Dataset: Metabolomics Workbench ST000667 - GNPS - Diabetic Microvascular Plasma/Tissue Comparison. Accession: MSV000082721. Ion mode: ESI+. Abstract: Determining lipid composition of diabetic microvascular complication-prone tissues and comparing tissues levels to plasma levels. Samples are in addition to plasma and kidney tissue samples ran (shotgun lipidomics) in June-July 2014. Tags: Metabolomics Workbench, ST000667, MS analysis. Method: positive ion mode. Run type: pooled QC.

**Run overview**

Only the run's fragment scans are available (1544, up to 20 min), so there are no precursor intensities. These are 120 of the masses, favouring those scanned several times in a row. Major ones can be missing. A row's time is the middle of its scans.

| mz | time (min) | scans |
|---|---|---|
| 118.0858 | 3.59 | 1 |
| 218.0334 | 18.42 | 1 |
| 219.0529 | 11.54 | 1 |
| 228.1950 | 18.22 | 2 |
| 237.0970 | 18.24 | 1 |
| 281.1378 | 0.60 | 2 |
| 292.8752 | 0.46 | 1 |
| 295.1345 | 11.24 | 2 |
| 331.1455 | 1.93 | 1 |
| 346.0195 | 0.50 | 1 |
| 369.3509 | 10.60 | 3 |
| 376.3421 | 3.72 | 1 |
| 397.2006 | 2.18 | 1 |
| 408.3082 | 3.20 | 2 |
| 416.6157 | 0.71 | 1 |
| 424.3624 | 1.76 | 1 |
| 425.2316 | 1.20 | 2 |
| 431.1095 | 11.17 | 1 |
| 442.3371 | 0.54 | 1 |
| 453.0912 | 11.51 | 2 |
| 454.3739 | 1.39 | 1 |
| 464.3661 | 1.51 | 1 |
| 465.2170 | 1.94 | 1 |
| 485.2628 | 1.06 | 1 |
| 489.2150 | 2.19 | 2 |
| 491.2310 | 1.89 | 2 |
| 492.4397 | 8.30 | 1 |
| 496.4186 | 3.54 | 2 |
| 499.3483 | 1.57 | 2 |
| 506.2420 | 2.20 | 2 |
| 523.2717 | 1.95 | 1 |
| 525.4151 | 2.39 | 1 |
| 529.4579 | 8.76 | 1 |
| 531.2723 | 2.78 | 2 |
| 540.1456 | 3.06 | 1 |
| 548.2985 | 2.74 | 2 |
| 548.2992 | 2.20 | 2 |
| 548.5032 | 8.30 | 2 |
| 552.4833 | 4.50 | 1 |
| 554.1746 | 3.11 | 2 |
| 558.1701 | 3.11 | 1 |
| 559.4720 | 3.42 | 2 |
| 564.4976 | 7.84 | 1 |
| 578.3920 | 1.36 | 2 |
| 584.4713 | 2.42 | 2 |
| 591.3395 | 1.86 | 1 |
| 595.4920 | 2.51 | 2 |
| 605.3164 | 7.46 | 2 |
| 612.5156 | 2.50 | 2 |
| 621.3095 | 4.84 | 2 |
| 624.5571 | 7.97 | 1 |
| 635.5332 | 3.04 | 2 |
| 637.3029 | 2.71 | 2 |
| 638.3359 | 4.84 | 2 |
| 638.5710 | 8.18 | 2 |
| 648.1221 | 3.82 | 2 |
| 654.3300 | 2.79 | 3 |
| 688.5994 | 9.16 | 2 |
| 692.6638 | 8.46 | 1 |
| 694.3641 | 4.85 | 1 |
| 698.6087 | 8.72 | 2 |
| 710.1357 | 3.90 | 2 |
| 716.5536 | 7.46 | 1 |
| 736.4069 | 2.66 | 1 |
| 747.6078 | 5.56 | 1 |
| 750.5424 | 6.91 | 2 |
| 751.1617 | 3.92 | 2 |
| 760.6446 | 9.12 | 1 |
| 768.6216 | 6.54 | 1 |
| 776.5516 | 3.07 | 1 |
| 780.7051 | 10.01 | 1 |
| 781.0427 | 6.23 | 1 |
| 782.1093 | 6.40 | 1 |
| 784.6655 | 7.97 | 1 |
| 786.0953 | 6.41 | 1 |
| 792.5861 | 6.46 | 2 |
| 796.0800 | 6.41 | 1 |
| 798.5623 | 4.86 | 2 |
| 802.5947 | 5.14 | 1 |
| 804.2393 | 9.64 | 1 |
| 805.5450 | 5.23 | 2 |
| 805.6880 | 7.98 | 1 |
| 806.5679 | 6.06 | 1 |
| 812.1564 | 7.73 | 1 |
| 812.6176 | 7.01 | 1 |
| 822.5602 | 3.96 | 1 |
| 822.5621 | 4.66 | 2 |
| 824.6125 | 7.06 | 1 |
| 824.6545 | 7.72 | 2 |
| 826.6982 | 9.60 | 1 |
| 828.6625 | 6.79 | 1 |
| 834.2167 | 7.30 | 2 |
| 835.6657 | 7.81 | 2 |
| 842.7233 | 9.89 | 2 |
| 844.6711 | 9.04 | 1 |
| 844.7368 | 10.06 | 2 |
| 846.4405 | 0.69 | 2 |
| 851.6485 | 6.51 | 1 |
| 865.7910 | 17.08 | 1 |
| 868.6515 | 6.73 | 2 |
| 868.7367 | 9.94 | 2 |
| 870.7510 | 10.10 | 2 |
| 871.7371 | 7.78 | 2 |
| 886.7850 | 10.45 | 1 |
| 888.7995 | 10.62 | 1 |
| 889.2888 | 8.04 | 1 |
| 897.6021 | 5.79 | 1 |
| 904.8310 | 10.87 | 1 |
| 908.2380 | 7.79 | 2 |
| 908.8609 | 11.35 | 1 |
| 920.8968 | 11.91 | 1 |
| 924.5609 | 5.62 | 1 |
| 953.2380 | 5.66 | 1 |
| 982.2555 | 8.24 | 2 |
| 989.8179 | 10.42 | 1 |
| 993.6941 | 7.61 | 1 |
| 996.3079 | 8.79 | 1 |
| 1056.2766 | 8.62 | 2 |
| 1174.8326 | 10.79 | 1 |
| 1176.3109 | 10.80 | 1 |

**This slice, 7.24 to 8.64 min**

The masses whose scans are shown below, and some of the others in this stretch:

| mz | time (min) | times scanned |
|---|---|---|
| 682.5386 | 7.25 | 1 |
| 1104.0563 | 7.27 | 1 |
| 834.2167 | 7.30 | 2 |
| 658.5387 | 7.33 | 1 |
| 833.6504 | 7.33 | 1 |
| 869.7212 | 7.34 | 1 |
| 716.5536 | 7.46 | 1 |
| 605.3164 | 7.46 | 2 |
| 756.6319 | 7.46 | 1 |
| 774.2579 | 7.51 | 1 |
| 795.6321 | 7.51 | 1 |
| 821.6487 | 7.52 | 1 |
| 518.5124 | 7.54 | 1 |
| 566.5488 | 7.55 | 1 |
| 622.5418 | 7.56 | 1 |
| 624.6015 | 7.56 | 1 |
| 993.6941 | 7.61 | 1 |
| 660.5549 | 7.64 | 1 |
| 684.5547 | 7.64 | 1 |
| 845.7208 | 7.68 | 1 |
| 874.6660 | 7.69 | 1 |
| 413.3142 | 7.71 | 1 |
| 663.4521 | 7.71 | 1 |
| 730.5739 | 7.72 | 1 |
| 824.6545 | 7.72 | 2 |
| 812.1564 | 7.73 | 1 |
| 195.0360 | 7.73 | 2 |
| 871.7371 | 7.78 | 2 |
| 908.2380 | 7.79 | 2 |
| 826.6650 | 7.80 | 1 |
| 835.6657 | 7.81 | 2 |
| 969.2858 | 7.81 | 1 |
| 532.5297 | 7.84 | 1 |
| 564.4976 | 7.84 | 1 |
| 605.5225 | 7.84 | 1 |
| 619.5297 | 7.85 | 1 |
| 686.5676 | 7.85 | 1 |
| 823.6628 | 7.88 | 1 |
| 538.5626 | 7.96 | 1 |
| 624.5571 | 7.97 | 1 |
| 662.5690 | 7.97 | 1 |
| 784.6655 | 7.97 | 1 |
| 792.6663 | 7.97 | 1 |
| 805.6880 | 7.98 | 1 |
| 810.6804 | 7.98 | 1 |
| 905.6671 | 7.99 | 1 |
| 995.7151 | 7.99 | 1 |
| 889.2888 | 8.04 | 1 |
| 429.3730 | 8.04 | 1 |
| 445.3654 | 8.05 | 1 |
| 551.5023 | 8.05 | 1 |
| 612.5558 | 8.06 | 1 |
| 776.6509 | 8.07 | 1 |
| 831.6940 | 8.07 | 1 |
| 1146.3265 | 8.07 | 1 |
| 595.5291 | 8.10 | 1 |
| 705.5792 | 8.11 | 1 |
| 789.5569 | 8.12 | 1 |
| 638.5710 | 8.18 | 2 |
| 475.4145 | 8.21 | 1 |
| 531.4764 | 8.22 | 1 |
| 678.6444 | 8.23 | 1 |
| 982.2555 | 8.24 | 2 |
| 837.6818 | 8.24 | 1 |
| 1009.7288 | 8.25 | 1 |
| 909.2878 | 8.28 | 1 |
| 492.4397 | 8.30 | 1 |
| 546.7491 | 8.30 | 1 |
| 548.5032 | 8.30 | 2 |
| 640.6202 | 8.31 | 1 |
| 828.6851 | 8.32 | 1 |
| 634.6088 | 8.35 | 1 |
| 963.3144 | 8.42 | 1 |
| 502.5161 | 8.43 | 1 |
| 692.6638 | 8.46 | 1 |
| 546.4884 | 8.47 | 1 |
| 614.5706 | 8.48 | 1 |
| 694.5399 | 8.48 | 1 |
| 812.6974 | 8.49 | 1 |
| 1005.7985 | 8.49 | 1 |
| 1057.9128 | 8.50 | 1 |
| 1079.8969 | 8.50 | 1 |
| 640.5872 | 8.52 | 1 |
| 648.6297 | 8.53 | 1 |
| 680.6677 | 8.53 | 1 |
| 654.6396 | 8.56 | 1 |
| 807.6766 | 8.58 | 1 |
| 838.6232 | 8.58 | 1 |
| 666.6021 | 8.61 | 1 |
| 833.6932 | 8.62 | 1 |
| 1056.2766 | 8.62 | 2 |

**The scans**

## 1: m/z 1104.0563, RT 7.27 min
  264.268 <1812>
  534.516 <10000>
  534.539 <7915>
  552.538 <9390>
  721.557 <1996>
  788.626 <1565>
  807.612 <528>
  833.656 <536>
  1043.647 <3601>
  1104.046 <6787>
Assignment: Best ion formula, uncertain: C70H139N2O6+. A better scan would help confirm this. Much of the strong signal is not assigned to this ion.

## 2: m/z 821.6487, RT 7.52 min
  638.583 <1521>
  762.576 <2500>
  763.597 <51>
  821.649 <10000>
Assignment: Likely the lipid SM 41:2;O2 (C46H91N2O6P, [M+Na]+).
Annotated peaks:
- 762.576 C43H82NNaO6P+ loss of C3H9N
- 821.649 precursor

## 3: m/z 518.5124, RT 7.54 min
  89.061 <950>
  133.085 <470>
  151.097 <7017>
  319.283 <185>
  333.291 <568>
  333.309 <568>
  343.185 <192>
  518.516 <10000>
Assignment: C31H68NO4+; most likely C31H64O4 as [M+NH4]+. No structure assigned.
Annotated peaks:
- 151.097 C6H15O4+
- 518.516 precursor
Structure candidates for C31H64O4 [M+NH4]+, most likely first:
- 2-[2-(2-pentacosoxyethoxy)ethoxy]ethanol, CCCCCCCCCCCCCCCCCCCCCCCCCOCCOCCOCCO (39%)
- 1-[2-[2-(2-dodecoxyethoxy)ethoxy]ethoxy]tridecane, CCCCCCCCCCCCCOCCOCCOCCOCCCCCCCCCCCC (19%)
- other (42%)

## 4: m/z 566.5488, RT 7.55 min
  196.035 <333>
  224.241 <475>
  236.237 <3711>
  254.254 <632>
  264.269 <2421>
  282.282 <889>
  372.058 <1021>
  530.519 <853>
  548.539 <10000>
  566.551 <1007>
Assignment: Best ion formula, uncertain: C36H72NO3+. Another ion of the same compound would help confirm this.
Annotated peaks:
- 236.237 C16H30N+
- 264.269 C18H34N+
- 548.539 C36H70NO2+ loss of H2O
- 566.551 precursor

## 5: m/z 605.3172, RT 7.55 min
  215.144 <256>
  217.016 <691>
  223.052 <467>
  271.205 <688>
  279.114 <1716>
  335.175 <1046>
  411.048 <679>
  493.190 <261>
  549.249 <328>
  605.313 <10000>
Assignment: Likely Bis (2,4-di-tert-butylphenyl) pentaerythritol diphosphite, CC(C)(C)c1ccc(OP2OCC3(CO2)COP(Oc2ccc(C(C)(C)C)cc2C(C)(C)C)OC3)c(C(C)(C)C)c1 or a close isomer (C33H50O6P2, [M+H]+).
Annotated peaks:
- 215.144 C15H19O+
- 223.052 C11H12O3P+
- 271.205 C19H27O+
- 335.175 C12H33O6P2+
- 493.190 C25H35O6P2+
- 605.313 precursor
Structure candidates for C33H50O6P2 [M+H]+, most likely first:
- Bis (2,4-di-tert-butylphenyl) pentaerythritol diphosphite, CC(C)(C)c1ccc(OP2OCC3(CO2)COP(Oc2ccc(C(C)(C)C)cc2C(C)(C)C)OC3)c(C(C)(C)C)c1 (43%)
- CC(C)Cc1ccc(OP2OCC3(COP(Oc4ccc(C(C)(C)C)cc4CC(C)C)OC3)CO2)c(C(C)(C)C)c1 (5%)
- CC(C)(C)c1cccc(C(C)(C)C)c1OP1OCC2(CO1)COP(Oc1c(C(C)(C)C)cccc1C(C)(C)C)OC2 (5%)
- CC(C)Cc1ccc(OP2COC3(CO2)COP(Oc2ccc(C(C)(C)C)cc2CC(C)C)OC3)c(C(C)(C)C)c1 (4%)
- other (43%)

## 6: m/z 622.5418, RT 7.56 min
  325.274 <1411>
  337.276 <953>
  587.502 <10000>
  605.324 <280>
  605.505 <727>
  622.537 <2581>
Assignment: Best ion formula, uncertain: C38H72NO5+.
Annotated peaks:
- 325.274 C20H37O3+
- 337.276 C21H37O3+
- 587.502 C38H67O4+ loss of H2O + NH3
- 622.537 precursor

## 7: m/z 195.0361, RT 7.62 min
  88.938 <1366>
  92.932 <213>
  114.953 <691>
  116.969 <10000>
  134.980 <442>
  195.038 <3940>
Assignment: Likely inorganic or metal-containing ion.

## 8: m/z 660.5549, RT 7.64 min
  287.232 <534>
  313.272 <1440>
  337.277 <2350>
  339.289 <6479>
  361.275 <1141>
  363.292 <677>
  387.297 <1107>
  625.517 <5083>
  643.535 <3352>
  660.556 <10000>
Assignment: Ion formula C41H74NO5+; adduct and structure open. Class: Glycerolipids.
Annotated peaks:
- 339.289 C21H39O3+
- 361.275 C23H37O3+
- 625.517 C41H69O4+ loss of H2O + NH3
- 643.535 C41H71O5+ loss of NH3
- 660.556 precursor

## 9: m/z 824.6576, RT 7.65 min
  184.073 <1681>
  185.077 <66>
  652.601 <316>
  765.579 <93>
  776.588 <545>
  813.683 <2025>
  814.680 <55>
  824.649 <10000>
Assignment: Best ion formula, uncertain: C48H91NO7P+.

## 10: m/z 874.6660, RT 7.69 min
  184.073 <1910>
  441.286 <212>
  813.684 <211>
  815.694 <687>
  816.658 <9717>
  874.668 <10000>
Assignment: Best ion formula, uncertain: C52H93NO7P+. A better scan would help confirm this.

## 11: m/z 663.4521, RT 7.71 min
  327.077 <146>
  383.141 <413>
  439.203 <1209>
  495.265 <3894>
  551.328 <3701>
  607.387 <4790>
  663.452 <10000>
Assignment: Level 2: Tris(2,4-di-tert-butylphenyl)phosphate | C42H63O4P | [M+H]+ | CC(C)(C)c1ccc(OP(=O)(Oc2ccc(C(C)(C)C)cc2C(C)(C)C)Oc2ccc(C(C)(C)C)cc2C(C)(C)C)c(C(C)(C)C)c1.
Annotated peaks:
- 383.141 C22H24O4P+
- 439.203 C26H32O4P+
- 495.265 C30H40O4P+
- 551.328 C34H48O4P+
- 663.452 precursor

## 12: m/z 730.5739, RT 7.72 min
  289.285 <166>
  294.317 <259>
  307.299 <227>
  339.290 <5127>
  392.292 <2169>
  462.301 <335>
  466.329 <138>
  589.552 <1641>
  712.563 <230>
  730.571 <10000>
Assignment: C41H81NO7P+; most likely C41H80NO7P as [M+H]+. No structure assigned.
Annotated peaks:
- 294.317 C20H40N+
- 307.299 C21H39O+
- 339.290 C21H39O3+
- 392.292 C20H43NO4P+
- 462.301 C23H45NO6P+
- 712.563 C41H79NO6P+ loss of H2O
- 730.571 precursor

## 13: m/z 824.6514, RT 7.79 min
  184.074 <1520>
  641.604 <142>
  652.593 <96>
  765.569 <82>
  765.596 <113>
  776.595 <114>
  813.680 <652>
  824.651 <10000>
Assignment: [M+H]+ of PC O-40:4, C48H90NO7P (rule-based lipid annotation).
Annotated peaks:
- 184.074 C5H15NO4P+
- 776.595 C46H83NO6P+
- 824.651 precursor

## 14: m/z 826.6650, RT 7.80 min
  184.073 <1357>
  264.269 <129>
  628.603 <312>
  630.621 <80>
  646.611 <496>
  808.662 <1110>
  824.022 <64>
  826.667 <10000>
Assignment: Level 3: PC O-40:3 | C48H92NO7P | [M+H]+.
Annotated peaks:
- 184.073 C5H15NO4P+
- 264.269 C18H34N+
- 628.603 C42H78NO2+
- 630.621 C42H80NO2+
- 808.662 C48H91NO6P+ loss of H2O
- 826.667 precursor

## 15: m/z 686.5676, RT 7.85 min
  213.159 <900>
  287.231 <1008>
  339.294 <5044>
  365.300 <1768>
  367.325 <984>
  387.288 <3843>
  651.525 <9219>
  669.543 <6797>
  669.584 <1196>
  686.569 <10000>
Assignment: Ion formula C43H76NO5+; adduct and structure open.

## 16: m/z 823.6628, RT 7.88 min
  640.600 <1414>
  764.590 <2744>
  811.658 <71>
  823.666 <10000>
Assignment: C46H93N2NaO6P+; most likely C46H93N2O6P as [M+Na]+. No structure assigned.
Annotated peaks:
- 764.590 C43H84NNaO6P+ loss of C3H9N
- 823.666 precursor

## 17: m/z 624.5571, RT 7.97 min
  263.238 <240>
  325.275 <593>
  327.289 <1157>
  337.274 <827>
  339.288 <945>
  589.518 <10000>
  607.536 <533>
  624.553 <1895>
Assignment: C38H74NO5+; most likely C38H70O5 as [M+NH4]+. No structure assigned.
Annotated peaks:
- 325.275 C20H37O3+
- 327.289 C20H39O3+
- 337.274 C21H37O3+
- 339.288 C21H39O3+
- 589.518 C38H69O4+ loss of H2O + NH3
- 624.553 precursor

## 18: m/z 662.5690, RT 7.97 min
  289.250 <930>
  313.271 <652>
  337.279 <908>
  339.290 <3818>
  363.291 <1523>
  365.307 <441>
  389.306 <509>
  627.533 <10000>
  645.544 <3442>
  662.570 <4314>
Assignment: [M+NH4]+ of DG 18:1_20:3, C41H72O5 (rule-based lipid annotation).
Annotated peaks:
- 339.290 C21H39O3+
- 363.291 C23H39O3+
- 365.307 C23H41O3+
- 389.306 C25H41O3+
- 627.533 C41H71O4+ loss of H2O + NH3
- 645.544 C41H73O5+ loss of NH3
- 662.570 precursor

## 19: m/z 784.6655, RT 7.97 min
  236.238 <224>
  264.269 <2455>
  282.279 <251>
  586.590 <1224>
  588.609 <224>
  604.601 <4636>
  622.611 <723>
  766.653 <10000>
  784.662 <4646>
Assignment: C46H90NO8+; most likely C46H89NO8 as [M+H]+. No structure assigned.
Annotated peaks:
- 264.269 C18H34N+
- 586.590 C40H76NO+
- 604.601 C40H78NO2+
- 622.611 C40H80NO3+
- 766.653 C46H88NO7+ loss of H2O
- 784.662 precursor

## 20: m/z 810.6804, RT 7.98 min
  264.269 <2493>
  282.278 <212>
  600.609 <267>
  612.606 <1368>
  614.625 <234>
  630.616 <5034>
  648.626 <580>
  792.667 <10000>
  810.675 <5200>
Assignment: HexCer 18:1;O2/24:1, C48H91NO8, [M+H]+ (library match). Double-bond positions are not determined.
Annotated peaks:
- 264.269 C18H34N+
- 282.278 C18H36NO+
- 600.609 C41H78NO+
- 630.616 C42H80NO2+
- 810.675 precursor

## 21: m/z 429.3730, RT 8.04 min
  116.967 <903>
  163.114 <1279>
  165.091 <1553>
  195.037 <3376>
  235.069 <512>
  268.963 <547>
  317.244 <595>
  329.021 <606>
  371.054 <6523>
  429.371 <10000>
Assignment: Best ion formula, uncertain: C29H49O2+. A better scan would help confirm this.

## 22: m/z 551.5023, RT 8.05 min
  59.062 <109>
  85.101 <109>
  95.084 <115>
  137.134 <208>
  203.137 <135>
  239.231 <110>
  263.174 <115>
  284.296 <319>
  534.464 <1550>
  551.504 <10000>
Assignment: Best ion formula, uncertain: C35H67O4+. This spectrum alone may not be enough to confirm it.

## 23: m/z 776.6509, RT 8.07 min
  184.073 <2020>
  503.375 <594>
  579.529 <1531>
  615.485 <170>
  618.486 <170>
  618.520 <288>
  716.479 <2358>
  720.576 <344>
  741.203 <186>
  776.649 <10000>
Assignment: [M+H]+ of PC O-36:0, C44H90NO7P (rule-based lipid annotation). Sum composition; the individual chains are not resolved.
Annotated peaks:
- 184.073 C5H15NO4P+
- 618.486 C34H69NO6P+
- 618.520 C35H73NO5P+
- 776.649 precursor

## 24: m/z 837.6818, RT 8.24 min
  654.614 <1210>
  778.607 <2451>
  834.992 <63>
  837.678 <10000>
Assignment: Lipid SM 42:1;O2 (C47H95N2O6P, [M+Na]+); chains and positions are not fixed.
Annotated peaks:
- 778.607 C44H86NNaO6P+ loss of C3H9N
- 837.678 precursor

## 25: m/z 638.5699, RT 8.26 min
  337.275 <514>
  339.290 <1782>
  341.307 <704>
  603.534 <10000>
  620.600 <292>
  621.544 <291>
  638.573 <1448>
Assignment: C39H76NO5+; most likely C39H72O5 as [M+NH4]+. No structure assigned.
Annotated peaks:
- 337.275 C21H37O3+
- 339.290 C21H39O3+
- 341.307 C21H41O3+
- 603.534 C39H71O4+ loss of H2O + NH3
- 638.573 precursor

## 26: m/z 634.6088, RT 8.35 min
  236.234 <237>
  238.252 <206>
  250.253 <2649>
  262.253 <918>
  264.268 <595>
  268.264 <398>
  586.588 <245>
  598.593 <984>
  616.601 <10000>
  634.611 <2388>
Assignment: C41H80NO3+; most likely C41H79NO3 as [M+H]+. No structure assigned.
Annotated peaks:
- 250.253 C17H32N+
- 262.253 C18H32N+
- 264.268 C18H34N+
- 598.593 C41H76NO+ loss of 2 H2O
- 616.601 C41H78NO2+ loss of H2O
- 634.611 precursor

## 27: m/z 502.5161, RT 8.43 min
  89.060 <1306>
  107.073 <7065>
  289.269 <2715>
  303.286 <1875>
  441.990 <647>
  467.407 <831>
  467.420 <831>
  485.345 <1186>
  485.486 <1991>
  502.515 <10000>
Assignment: Low-mass fragments fit 89.060 C4H9O2+. Possible markers: 89.060 (polyethylene glycol unit).

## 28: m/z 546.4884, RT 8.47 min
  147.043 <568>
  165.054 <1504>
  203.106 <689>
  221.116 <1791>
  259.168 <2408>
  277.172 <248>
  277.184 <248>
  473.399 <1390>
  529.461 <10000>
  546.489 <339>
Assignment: Tentatively CCCCCCCCCCCCCCCCCCOC(=O)C=Cc1cc(C(C)(C)C)c(O)c(C(C)(C)C)c1 or a related isomer (C35H60O3, [M+NH4]+).
Annotated peaks:
- 165.054 C9H9O3+
- 259.168 C17H23O2+
- 473.399 C31H53O3+ loss of C4H11N
- 529.461 C35H61O3+ loss of NH3
- 546.489 precursor

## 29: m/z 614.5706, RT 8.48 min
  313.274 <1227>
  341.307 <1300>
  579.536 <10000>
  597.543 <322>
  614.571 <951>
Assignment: Best ion formula, uncertain: C37H76NO5+.
Annotated peaks:
- 313.274 C19H37O3+
- 341.307 C21H41O3+
- 579.536 C37H71O4+ loss of H2O + NH3
- 614.571 precursor

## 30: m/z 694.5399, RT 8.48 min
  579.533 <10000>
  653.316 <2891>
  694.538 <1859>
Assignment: Likely inorganic or metal-containing ion.

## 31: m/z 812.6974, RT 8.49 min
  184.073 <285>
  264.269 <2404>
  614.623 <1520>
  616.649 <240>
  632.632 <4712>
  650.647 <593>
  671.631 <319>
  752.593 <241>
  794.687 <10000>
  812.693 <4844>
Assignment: C48H94NO8+; most likely C48H93NO8 as [M+H]+. No structure assigned. Class: Sphingolipids.
Annotated peaks:
- 264.269 C18H34N+
- 614.623 C42H80NO+
- 632.632 C42H82NO2+
- 650.647 C42H84NO3+
- 794.687 C48H92NO7+ loss of H2O
- 812.693 precursor

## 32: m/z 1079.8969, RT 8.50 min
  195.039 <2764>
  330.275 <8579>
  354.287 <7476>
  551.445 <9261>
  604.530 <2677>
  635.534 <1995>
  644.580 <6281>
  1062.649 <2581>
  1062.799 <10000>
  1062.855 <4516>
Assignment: Appears at about the same time as scan 28, and together they fit one molecule, C35H60O3, as [M+NH4]+ there and [2M+Na]+ here. The ion is then C70H120NaO6+.

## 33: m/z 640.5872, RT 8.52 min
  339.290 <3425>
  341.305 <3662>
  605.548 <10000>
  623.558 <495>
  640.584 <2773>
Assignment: diacylglycerol; DG 18:0_18:1; C39H74O5; [M+NH4]+.
Annotated peaks:
- 339.290 C21H39O3+
- 341.305 C21H41O3+
- 605.548 C39H73O4+ loss of H2O + NH3
- 640.584 precursor

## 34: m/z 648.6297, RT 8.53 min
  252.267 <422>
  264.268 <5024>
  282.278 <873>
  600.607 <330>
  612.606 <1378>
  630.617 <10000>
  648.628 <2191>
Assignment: Fragments are those of a ceramide. Mass fits Cer 18:1;O2/24:1, C42H81NO3, as [M+H]+.
Annotated peaks:
- 264.268 C18H34N+
- 282.278 C18H36NO+
- 612.606 C42H78NO+ loss of 2 H2O
- 630.617 C42H80NO2+ loss of H2O
- 648.628 precursor

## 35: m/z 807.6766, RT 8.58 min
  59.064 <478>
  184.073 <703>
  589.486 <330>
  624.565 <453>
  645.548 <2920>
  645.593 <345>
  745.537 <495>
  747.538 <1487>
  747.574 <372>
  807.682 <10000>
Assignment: Best ion formula, uncertain: C48H91N2O7+. Another ion of the same compound would help confirm this.
Annotated peaks:
- 589.486 C37H65O5+
- 645.548 C41H73O5+
- 645.593 C41H77N2O3+
- 807.682 precursor

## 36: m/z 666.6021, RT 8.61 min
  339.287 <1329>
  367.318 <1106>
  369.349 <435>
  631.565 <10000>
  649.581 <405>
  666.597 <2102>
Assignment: C41H80NO5+; most likely C41H76O5 as [M+NH4]+. No structure assigned. A better scan would help confirm this.
Annotated peaks:
- 631.565 C41H75O4+ loss of H2O + NH3
- 649.581 C41H77O5+ loss of NH3
- 666.597 precursor

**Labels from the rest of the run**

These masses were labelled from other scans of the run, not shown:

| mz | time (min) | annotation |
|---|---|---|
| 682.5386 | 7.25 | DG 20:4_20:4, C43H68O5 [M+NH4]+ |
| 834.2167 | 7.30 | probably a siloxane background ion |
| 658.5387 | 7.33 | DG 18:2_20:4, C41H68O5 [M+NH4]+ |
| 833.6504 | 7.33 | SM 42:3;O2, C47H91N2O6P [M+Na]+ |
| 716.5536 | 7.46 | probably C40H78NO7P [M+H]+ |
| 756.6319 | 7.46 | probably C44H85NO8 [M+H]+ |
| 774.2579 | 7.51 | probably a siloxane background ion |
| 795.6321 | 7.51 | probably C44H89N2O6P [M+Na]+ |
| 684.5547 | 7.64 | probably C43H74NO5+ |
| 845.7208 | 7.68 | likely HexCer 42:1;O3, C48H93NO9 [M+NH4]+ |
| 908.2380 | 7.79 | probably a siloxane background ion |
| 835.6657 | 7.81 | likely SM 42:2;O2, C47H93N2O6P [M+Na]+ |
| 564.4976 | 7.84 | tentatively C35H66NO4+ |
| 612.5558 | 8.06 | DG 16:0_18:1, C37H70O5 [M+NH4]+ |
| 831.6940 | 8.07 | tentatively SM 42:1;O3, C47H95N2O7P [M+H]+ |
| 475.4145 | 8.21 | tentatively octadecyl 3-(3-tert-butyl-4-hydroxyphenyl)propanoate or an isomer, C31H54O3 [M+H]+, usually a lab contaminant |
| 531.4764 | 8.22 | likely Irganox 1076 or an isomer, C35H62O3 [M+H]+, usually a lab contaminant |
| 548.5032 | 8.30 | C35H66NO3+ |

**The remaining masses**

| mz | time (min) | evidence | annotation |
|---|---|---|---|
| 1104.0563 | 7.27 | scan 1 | tentatively C70H139N2O6+ (the spectrum may be mixed) |
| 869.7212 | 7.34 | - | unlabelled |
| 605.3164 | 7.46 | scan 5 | likely Bis (2,4-di-tert-butylphenyl) pentaerythritol diphosphite or an isomer, C33H50O6P2 [M+H]+, usually a lab contaminant |
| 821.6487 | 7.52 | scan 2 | likely SM 41:2;O2, C46H91N2O6P [M+Na]+ |
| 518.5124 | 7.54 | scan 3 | probably C31H64O4 [M+NH4]+ |
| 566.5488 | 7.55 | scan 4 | tentatively C36H72NO3+ |
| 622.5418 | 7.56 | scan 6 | tentatively C38H72NO5+ |
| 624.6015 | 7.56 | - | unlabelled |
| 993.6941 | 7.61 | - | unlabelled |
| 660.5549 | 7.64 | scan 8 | C41H74NO5+ |
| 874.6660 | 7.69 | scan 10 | tentatively C52H93NO7P+ |
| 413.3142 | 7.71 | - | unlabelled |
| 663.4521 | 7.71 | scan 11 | putatively Tris(2,4-di-tert-butylphenyl)phosphate, C42H63O4P [M+H]+, usually a lab contaminant |
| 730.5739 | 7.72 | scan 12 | probably C41H80NO7P [M+H]+ |
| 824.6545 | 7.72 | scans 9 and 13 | PC O-40:4, C48H90NO7P [M+H]+ |
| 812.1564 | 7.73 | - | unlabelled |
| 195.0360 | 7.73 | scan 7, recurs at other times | probably an inorganic or metal-containing ion (perhaps background, or a peak's tail) |
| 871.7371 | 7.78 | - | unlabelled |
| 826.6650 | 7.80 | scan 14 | PC O-40:3, C48H92NO7P [M+H]+ |
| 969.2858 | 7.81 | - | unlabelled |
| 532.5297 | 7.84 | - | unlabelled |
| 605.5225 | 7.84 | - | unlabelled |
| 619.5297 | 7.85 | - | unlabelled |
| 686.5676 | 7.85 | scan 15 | probably C43H76NO5+ |
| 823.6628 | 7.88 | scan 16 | probably C46H93N2O6P [M+Na]+ |
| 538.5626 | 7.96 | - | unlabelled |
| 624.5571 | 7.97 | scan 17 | probably C38H70O5 [M+NH4]+ |
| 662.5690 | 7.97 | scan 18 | DG 18:1_20:3, C41H72O5 [M+NH4]+ |
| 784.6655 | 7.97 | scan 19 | probably C46H89NO8 [M+H]+ |
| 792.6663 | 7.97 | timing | probably [M+H-H2O]+ of the molecule that gives 810.6804 (putatively HexCer 18:1;O2/24:1) |
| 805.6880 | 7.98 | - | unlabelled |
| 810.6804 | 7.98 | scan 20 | putatively HexCer 18:1;O2/24:1, C48H91NO8 [M+H]+ |
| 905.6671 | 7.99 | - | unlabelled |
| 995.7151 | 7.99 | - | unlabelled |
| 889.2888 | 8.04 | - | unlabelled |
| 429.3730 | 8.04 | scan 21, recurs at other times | tentatively C29H49O2+ (perhaps background, or a peak's tail) |
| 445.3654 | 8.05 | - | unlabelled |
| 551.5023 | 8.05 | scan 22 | tentatively C35H67O4+ |
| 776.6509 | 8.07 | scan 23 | PC O-36:0, C44H90NO7P [M+H]+ |
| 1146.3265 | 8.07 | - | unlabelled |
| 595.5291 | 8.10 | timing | probably [M+H]+ of the molecule that gives 612.5558 (DG 16:0_18:1) |
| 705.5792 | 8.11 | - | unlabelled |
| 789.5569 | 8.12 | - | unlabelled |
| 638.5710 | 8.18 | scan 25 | probably C39H72O5 [M+NH4]+ |
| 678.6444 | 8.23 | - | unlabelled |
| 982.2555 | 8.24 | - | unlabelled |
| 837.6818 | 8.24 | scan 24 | SM 42:1;O2, C47H95N2O6P [M+Na]+ |
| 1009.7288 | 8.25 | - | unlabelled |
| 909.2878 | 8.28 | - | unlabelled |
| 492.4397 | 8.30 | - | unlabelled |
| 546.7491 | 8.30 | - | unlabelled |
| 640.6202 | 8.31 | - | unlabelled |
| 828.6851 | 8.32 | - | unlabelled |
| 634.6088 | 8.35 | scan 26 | probably C41H79NO3 [M+H]+ |
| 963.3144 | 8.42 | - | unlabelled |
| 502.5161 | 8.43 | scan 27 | unlabelled |
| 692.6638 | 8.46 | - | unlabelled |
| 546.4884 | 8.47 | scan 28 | tentatively CCCCCCCCCCCCCCCCCCOC(=O)C=Cc1cc(C(C)(C)C)c(O)c(C(C)(C)C)c1 or an isomer, C35H60O3 [M+NH4]+, usually a lab contaminant |
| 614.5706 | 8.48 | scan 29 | tentatively C37H76NO5+ |
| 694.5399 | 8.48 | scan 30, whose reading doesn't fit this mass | unlabelled |
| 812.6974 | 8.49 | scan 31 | probably C48H93NO8 [M+H]+ |
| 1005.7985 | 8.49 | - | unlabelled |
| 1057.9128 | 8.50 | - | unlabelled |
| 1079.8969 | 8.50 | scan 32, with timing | probably [2M+Na]+ of the molecule that gives 546.4884 (C35H60O3), usually a lab contaminant |
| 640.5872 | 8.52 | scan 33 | DG 18:0_18:1, C39H74O5 [M+NH4]+ |
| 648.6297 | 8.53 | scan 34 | Cer 18:1;O2/24:1, C42H81NO3 [M+H]+ |
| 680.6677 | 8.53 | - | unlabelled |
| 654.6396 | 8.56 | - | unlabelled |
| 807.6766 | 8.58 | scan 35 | tentatively C48H91N2O7+ |
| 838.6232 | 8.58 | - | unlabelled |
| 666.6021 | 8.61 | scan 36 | probably C41H76O5 [M+NH4]+ |
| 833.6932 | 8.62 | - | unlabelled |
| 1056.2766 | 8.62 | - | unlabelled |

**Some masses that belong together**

- At 7.98 min, 2 masses probably come from one molecule, putatively HexCer 18:1;O2/24:1 (C48H91NO8): 810.6804 [M+H]+ and 792.6663 [M+H-H2O]+.
- At 8.06 min, 2 masses probably come from one molecule, DG 16:0_18:1 (C37H70O5): 612.5558 [M+NH4]+ and 595.5291 [M+H]+.
- At 8.47 min, 2 masses probably come from one molecule, tentatively CCCCCCCCCCCCCCCCCCOC(=O)C=Cc1cc(C(C)(C)C)c(O)c(C(C)(C)C)c1 or an isomer (C35H60O3), usually a lab contaminant: 546.4884 [M+NH4]+ and 1079.8969 [2M+Na]+.